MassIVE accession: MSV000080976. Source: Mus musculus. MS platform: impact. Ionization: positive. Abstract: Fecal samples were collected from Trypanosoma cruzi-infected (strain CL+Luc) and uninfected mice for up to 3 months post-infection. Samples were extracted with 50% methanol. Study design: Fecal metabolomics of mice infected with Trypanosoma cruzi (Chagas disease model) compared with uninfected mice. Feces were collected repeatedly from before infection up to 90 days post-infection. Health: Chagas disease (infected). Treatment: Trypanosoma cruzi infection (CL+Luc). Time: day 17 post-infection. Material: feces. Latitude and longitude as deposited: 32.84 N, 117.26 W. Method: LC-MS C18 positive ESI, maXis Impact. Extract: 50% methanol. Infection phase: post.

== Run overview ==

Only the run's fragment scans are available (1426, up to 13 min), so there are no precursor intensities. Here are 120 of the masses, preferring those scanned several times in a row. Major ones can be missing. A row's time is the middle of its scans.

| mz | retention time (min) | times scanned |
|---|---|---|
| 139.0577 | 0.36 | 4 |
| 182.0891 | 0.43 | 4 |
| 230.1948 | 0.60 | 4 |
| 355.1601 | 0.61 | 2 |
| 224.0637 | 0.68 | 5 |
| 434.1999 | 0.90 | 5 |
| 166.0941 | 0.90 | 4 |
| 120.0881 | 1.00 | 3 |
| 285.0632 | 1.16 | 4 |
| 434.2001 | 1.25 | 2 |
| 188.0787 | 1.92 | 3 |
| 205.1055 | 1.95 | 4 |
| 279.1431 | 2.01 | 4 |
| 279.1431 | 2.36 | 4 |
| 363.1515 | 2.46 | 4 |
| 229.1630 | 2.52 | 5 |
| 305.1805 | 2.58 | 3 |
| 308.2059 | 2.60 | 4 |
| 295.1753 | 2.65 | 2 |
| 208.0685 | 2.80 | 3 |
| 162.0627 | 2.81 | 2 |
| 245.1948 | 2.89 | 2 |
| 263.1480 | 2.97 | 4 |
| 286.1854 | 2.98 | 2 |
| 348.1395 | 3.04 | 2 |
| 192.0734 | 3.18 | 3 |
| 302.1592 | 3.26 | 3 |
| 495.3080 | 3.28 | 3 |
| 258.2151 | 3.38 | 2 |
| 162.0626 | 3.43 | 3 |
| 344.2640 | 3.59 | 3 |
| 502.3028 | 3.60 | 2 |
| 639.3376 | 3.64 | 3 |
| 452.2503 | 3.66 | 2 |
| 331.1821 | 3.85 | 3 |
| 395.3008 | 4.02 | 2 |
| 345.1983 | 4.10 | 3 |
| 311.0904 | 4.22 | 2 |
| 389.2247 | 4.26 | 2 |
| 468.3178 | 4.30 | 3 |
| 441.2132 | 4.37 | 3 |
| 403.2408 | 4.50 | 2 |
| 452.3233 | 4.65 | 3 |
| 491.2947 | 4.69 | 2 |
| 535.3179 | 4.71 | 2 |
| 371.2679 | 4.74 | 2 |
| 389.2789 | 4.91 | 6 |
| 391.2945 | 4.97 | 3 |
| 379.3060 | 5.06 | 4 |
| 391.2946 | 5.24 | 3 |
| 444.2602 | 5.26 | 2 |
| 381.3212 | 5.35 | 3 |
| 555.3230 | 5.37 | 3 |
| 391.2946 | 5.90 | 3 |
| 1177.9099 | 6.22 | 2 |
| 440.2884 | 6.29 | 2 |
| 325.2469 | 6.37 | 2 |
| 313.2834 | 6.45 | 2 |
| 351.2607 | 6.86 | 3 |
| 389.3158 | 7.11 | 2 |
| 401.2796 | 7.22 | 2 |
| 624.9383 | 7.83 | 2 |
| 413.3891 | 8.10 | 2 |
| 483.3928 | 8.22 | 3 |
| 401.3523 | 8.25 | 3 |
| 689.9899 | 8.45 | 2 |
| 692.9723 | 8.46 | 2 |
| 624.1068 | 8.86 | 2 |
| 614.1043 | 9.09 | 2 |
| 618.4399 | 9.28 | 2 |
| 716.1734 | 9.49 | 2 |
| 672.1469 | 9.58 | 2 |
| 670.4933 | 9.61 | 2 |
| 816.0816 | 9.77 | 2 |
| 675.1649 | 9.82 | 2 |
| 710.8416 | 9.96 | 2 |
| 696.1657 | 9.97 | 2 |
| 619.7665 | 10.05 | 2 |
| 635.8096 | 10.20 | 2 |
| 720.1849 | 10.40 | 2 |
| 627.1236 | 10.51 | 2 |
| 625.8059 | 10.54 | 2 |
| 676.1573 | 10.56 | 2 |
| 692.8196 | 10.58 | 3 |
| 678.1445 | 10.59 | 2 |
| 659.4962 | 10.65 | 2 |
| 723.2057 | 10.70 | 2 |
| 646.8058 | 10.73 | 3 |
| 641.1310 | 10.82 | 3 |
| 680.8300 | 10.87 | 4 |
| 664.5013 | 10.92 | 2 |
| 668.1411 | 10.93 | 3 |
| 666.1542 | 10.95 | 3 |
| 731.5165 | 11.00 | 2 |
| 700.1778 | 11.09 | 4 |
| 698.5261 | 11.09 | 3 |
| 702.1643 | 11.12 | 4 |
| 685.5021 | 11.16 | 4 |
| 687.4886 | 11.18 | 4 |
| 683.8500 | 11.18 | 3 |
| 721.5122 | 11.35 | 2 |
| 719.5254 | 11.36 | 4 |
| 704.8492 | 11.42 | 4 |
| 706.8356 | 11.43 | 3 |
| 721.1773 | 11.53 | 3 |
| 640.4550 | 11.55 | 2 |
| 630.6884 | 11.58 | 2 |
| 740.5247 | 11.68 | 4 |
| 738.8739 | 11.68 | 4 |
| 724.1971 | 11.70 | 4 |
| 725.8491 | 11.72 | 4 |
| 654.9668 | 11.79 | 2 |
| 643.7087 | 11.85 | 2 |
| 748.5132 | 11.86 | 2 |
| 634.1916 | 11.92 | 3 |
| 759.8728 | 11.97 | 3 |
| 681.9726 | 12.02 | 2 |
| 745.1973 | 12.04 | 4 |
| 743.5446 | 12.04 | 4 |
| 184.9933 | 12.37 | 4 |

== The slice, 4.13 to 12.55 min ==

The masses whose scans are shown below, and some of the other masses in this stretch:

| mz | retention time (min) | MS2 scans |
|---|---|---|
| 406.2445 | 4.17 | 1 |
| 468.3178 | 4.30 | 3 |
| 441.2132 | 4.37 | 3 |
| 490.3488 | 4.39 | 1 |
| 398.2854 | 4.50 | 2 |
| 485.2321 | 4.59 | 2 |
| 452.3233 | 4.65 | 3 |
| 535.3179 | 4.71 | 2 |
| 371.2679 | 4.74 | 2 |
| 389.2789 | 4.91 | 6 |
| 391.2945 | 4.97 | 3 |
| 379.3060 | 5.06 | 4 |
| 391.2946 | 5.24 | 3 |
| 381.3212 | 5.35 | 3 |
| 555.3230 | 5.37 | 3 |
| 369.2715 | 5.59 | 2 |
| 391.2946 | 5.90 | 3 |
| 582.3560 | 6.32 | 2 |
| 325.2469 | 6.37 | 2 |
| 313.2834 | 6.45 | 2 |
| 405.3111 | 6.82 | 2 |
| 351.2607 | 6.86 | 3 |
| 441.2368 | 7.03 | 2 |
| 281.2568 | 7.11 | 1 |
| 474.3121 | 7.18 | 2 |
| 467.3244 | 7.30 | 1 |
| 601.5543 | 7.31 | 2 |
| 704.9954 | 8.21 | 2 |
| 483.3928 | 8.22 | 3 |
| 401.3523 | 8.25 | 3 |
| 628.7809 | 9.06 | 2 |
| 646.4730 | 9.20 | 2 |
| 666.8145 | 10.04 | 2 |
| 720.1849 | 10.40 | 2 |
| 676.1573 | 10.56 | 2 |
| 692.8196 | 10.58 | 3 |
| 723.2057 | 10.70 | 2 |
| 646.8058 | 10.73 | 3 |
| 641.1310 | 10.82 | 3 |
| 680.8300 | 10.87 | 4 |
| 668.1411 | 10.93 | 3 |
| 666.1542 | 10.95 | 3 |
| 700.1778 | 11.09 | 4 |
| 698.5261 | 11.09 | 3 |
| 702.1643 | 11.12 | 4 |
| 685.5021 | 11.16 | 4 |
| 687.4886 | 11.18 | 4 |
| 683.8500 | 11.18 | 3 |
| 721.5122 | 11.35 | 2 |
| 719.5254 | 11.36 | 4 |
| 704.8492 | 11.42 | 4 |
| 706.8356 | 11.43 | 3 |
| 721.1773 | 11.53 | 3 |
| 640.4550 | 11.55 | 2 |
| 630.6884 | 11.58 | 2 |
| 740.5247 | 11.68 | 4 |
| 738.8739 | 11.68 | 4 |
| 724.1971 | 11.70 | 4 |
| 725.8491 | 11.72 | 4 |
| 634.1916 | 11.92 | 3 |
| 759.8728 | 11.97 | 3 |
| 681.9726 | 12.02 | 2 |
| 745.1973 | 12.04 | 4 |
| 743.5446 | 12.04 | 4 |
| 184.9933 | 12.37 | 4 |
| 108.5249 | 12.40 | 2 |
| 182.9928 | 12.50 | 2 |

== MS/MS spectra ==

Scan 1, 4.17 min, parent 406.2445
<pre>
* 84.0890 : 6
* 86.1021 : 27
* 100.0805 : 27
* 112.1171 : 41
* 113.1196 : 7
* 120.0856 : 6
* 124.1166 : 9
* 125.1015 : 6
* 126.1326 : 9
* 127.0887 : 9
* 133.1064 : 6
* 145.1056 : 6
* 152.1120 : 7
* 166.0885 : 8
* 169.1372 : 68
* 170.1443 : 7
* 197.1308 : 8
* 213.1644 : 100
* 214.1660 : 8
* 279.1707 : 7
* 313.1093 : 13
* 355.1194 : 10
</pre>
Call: Tentative composition C17H37NNaO8+. Another ion of the same compound would help confirm this. Some main peaks are unassigned, so the spectrum may be mixed.

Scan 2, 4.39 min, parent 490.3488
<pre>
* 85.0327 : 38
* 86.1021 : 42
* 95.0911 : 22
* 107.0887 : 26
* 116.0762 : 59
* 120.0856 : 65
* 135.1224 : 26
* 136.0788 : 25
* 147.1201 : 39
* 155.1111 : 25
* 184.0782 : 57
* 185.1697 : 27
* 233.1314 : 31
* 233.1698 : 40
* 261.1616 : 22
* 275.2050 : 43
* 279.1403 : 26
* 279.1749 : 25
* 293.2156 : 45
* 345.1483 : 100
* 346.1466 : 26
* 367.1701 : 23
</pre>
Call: Not annotated.

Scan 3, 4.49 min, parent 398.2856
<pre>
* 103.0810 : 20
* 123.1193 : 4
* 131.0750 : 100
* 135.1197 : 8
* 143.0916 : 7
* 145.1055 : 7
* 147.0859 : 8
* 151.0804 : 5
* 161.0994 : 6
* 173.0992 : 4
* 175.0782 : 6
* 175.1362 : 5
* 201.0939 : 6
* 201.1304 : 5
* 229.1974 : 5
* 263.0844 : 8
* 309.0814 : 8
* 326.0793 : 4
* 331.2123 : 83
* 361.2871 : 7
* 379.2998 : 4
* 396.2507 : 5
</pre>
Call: Tentative formulas, best first: C21H40N3O2S+, score 0.11.

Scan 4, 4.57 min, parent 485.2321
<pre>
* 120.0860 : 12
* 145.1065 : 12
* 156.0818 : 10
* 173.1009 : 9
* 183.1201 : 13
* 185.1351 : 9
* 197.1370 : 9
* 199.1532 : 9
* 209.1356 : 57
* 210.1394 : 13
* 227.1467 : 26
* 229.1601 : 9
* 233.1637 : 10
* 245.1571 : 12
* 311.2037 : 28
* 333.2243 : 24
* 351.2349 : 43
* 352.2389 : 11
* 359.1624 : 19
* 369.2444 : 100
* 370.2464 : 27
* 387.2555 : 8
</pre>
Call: Tentative composition C24H38O8P+. Some main peaks are unassigned, so the spectrum may be mixed.

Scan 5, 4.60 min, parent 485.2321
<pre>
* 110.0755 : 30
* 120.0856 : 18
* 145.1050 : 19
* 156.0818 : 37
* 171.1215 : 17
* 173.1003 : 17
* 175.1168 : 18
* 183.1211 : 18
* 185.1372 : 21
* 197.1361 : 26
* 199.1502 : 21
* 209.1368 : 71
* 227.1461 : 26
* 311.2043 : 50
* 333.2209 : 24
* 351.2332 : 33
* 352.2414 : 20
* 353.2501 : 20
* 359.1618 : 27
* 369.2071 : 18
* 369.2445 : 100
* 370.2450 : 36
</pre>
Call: Tentative composition C24H38O8P+. Some main peaks are unassigned, so the spectrum may be mixed.

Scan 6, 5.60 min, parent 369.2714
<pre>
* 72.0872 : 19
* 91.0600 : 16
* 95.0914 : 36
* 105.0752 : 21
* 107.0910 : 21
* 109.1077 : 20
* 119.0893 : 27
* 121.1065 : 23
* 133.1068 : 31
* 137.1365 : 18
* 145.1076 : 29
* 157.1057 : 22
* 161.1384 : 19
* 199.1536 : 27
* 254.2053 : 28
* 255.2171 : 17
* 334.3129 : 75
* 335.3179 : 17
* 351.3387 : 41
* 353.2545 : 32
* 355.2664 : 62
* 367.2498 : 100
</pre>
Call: No annotation.

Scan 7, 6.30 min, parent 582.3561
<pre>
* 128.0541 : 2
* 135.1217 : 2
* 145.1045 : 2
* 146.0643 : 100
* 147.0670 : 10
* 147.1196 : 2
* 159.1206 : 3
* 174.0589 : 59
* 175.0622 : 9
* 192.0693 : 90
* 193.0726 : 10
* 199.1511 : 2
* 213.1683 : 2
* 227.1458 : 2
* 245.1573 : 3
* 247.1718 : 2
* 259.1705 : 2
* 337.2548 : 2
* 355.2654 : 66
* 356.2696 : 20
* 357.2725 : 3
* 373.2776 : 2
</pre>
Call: Tentative composition C30H50N3O6S+. What was isolated is the M+2 isotope of that ion. Confidence 0.50.

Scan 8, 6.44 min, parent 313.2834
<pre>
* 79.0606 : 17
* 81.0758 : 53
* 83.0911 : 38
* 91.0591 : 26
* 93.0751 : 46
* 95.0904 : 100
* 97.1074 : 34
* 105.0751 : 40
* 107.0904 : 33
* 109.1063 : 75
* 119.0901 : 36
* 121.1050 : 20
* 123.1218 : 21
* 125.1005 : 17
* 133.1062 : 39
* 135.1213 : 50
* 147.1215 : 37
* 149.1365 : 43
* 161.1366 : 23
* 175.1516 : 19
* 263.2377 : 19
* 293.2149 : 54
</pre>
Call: Unassigned.

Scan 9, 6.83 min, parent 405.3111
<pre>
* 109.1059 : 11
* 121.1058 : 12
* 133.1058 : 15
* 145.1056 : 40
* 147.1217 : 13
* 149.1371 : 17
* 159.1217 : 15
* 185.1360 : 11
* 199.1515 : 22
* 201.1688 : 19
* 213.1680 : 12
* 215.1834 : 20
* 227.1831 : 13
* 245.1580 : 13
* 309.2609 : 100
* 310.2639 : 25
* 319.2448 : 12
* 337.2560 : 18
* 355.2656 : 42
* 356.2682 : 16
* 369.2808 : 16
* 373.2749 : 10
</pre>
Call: Tentative composition C27H42NaO+. Another ion of the same compound would help confirm this. Some main peaks are unassigned, so the spectrum may be mixed.

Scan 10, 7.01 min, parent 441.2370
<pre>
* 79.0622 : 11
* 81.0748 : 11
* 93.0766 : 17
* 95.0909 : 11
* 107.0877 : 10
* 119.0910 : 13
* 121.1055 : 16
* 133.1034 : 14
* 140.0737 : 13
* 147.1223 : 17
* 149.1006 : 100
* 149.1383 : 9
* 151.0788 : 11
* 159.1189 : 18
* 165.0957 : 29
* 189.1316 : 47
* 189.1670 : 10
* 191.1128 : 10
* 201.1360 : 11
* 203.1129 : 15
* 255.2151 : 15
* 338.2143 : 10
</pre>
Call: Tentative composition C20H33N4O7+. This spectrum alone may not be enough to confirm it.

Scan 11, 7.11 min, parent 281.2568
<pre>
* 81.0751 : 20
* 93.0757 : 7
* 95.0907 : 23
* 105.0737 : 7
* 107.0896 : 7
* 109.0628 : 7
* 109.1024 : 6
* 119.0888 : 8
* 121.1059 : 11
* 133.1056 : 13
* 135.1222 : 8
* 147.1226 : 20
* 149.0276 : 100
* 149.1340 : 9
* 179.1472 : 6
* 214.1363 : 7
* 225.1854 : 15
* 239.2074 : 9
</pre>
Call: Not annotated.

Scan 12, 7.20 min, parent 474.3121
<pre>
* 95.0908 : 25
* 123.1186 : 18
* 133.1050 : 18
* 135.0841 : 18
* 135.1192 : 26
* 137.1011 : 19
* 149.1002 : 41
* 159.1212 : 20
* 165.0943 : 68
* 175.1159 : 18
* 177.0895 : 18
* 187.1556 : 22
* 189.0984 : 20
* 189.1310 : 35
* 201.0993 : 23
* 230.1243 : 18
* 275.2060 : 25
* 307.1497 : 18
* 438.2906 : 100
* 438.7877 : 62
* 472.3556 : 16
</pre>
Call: Mass differences fit 2 H2O to 438.2906. Low-mass fragments fit 123.1186 C9H15+.

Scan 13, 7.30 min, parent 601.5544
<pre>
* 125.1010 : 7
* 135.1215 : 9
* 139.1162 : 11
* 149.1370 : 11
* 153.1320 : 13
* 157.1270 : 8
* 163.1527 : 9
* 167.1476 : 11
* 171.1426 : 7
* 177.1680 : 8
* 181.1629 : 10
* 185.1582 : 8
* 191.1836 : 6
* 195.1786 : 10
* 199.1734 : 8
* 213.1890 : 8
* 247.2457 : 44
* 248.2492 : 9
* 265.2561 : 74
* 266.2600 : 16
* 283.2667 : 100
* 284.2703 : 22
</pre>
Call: Tentative formulas, best first: C40H73O3+, score 0.16.

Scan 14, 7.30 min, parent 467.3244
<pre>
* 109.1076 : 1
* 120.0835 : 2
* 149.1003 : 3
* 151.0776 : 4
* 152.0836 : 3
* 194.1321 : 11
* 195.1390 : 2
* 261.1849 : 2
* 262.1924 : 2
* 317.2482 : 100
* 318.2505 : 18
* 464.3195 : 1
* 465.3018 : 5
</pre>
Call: Tentative formulas, best first: C24H43N4O5+, score 0.08.

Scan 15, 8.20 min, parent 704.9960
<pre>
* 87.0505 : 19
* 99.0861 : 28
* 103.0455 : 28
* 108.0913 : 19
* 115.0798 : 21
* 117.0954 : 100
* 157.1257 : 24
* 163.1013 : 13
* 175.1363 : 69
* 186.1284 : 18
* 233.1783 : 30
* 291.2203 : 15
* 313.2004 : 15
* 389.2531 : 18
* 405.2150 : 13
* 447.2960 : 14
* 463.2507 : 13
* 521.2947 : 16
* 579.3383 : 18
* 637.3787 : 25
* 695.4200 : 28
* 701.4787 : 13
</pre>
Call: No annotation.

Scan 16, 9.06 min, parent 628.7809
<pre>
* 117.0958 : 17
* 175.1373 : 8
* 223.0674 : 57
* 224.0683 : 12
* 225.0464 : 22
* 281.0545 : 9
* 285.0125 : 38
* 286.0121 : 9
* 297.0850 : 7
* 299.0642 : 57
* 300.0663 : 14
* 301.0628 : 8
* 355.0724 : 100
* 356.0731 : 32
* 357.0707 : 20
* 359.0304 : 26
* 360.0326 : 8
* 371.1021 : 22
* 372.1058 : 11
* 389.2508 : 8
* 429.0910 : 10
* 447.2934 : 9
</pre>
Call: Likely siloxane background ion. Confidence 0.95.

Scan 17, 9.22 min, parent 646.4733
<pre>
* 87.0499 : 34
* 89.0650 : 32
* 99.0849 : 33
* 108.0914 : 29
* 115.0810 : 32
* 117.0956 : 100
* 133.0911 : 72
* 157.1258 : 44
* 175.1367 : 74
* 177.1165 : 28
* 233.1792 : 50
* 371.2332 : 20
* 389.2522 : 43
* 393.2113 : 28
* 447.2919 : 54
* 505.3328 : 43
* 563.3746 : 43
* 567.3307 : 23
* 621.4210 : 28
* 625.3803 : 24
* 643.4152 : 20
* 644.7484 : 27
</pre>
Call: Tentative composition C31H68NO12+. This spectrum alone may not be enough to confirm it. Some main peaks are unassigned, so the spectrum may be mixed.

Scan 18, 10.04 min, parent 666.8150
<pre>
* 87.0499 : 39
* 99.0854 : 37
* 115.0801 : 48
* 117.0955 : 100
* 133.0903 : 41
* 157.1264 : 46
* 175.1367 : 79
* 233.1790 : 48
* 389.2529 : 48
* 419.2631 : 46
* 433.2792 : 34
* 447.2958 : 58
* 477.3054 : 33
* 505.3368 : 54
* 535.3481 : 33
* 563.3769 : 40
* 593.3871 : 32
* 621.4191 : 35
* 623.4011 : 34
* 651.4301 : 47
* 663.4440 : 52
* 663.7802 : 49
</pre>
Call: Likely inorganic or metal-containing ion. A better scan would help confirm this. Confidence 0.67.

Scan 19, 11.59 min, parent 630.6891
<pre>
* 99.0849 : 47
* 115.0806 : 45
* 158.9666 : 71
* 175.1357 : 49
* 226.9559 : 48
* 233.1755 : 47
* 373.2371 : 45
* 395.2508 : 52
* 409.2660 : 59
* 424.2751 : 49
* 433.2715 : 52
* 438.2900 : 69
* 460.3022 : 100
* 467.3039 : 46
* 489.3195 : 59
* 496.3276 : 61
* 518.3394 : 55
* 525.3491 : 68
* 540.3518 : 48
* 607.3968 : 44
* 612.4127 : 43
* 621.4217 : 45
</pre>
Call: Likely inorganic or metal-containing ion. A better scan would help confirm this. Confidence 0.78.

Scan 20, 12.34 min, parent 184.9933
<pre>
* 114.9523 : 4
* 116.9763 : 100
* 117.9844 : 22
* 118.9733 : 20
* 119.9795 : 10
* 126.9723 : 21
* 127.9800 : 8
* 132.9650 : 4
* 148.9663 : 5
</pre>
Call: Likely inorganic or metal-containing ion. Confidence 0.80.

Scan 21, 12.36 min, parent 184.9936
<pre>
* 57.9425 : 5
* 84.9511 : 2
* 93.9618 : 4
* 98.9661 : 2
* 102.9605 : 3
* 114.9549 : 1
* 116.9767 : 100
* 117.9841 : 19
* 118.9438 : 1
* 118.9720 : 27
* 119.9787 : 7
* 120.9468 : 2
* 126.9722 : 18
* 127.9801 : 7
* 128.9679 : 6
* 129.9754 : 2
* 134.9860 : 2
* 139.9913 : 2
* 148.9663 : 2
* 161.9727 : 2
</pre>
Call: Likely inorganic or metal-containing ion. Confidence 0.80.

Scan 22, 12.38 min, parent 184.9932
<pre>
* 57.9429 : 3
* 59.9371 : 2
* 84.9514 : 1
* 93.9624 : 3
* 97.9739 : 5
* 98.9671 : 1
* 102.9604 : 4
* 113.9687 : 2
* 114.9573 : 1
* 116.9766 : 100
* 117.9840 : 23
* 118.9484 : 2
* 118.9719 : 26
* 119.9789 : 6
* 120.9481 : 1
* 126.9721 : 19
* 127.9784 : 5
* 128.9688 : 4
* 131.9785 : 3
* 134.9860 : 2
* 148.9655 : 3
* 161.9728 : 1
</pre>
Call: Likely inorganic or metal-containing ion. Confidence 0.80.

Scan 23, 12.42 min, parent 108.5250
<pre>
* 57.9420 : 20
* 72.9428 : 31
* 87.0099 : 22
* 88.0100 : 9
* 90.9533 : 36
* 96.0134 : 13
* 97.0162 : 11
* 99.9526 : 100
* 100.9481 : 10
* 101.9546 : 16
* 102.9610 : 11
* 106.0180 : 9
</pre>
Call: Likely inorganic or metal-containing ion. Confidence 0.80.

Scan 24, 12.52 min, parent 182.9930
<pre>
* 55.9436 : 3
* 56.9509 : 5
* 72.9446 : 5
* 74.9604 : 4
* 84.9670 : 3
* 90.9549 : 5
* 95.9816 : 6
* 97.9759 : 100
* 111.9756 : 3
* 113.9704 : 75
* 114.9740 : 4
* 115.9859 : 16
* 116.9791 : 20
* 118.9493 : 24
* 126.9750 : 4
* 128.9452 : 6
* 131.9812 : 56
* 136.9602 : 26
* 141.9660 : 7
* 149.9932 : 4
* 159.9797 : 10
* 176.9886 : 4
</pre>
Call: Likely inorganic or metal-containing ion. Confidence 0.80.

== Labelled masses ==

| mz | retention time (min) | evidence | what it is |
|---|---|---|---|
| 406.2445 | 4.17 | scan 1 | tentatively C17H37NNaO8+ (the spectrum may be mixed) |
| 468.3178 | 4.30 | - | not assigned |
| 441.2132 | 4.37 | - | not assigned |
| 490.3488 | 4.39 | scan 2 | not assigned |
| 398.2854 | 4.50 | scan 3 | not assigned |
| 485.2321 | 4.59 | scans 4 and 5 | tentatively C24H38O8P+ (the spectrum may be mixed) |
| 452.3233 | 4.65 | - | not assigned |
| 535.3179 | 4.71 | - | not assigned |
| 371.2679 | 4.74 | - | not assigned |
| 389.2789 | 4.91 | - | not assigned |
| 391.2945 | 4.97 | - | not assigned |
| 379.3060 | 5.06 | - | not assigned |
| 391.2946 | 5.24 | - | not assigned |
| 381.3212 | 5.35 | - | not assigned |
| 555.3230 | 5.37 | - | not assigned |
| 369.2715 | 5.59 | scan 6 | not assigned |
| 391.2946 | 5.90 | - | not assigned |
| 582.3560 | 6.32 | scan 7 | perhaps an isotope peak of C30H50N3O6S+ |
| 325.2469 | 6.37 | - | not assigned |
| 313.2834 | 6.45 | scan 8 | not assigned |
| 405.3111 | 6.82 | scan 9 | tentatively C27H42NaO+ (the spectrum may be mixed) |
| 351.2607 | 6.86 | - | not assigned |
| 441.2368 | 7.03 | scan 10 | tentatively C20H33N4O7+ |
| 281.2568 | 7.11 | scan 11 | not assigned |
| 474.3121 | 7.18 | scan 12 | not assigned |
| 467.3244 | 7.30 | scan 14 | not assigned |
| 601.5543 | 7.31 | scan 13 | not assigned |
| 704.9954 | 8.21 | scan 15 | not assigned |
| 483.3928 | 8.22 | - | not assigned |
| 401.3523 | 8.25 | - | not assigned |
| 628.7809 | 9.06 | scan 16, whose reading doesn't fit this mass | probably an ethoxylated polymer, one of a series 44.026 Da apart in neutral mass |
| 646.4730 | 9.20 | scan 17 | tentatively C31H68NO12+ (the spectrum may be mixed) |
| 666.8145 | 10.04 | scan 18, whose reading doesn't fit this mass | probably an ethoxylated polymer, one of a series 44.026 Da apart in neutral mass |
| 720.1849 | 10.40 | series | probably an ethoxylated polymer, one of a series 44.026 Da apart in neutral mass |
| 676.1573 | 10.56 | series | probably an ethoxylated polymer, one of a series 44.026 Da apart in neutral mass |
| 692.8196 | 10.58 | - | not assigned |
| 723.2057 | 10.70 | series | probably an ethoxylated polymer, one of a series 44.026 Da apart in neutral mass |
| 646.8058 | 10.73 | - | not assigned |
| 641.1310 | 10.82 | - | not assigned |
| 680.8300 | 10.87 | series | probably an ethoxylated polymer, one of a series 44.026 Da apart in neutral mass |
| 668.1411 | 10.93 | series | probably an ethoxylated polymer, one of a series 44.026 Da apart in neutral mass |
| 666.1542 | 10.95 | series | probably an ethoxylated polymer, one of a series 44.026 Da apart in neutral mass |
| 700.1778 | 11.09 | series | probably an ethoxylated polymer, one of a series 44.026 Da apart in neutral mass |
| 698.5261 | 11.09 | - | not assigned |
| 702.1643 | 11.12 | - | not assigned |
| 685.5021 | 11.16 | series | probably an ethoxylated polymer, one of a series 44.026 Da apart in neutral mass |
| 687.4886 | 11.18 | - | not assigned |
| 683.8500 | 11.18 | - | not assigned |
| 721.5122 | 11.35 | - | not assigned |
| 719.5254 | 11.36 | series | probably an ethoxylated polymer, one of a series 44.026 Da apart in neutral mass |
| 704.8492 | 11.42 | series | probably an ethoxylated polymer, one of a series 44.026 Da apart in neutral mass |
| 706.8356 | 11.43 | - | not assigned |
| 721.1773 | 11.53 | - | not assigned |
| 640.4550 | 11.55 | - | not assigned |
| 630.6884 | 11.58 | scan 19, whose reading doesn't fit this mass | not assigned |
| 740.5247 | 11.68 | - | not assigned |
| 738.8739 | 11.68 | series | probably an ethoxylated polymer, one of a series 44.026 Da apart in neutral mass |
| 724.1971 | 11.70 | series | probably an ethoxylated polymer, one of a series 44.026 Da apart in neutral mass |
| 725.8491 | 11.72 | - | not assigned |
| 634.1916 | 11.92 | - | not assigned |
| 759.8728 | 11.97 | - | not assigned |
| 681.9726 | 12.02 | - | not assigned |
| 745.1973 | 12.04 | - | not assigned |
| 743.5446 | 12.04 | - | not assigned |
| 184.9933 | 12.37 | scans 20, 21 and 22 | probably an inorganic or metal-containing ion |
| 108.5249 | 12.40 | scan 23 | probably an inorganic or metal-containing ion |
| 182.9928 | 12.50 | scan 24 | probably an inorganic or metal-containing ion |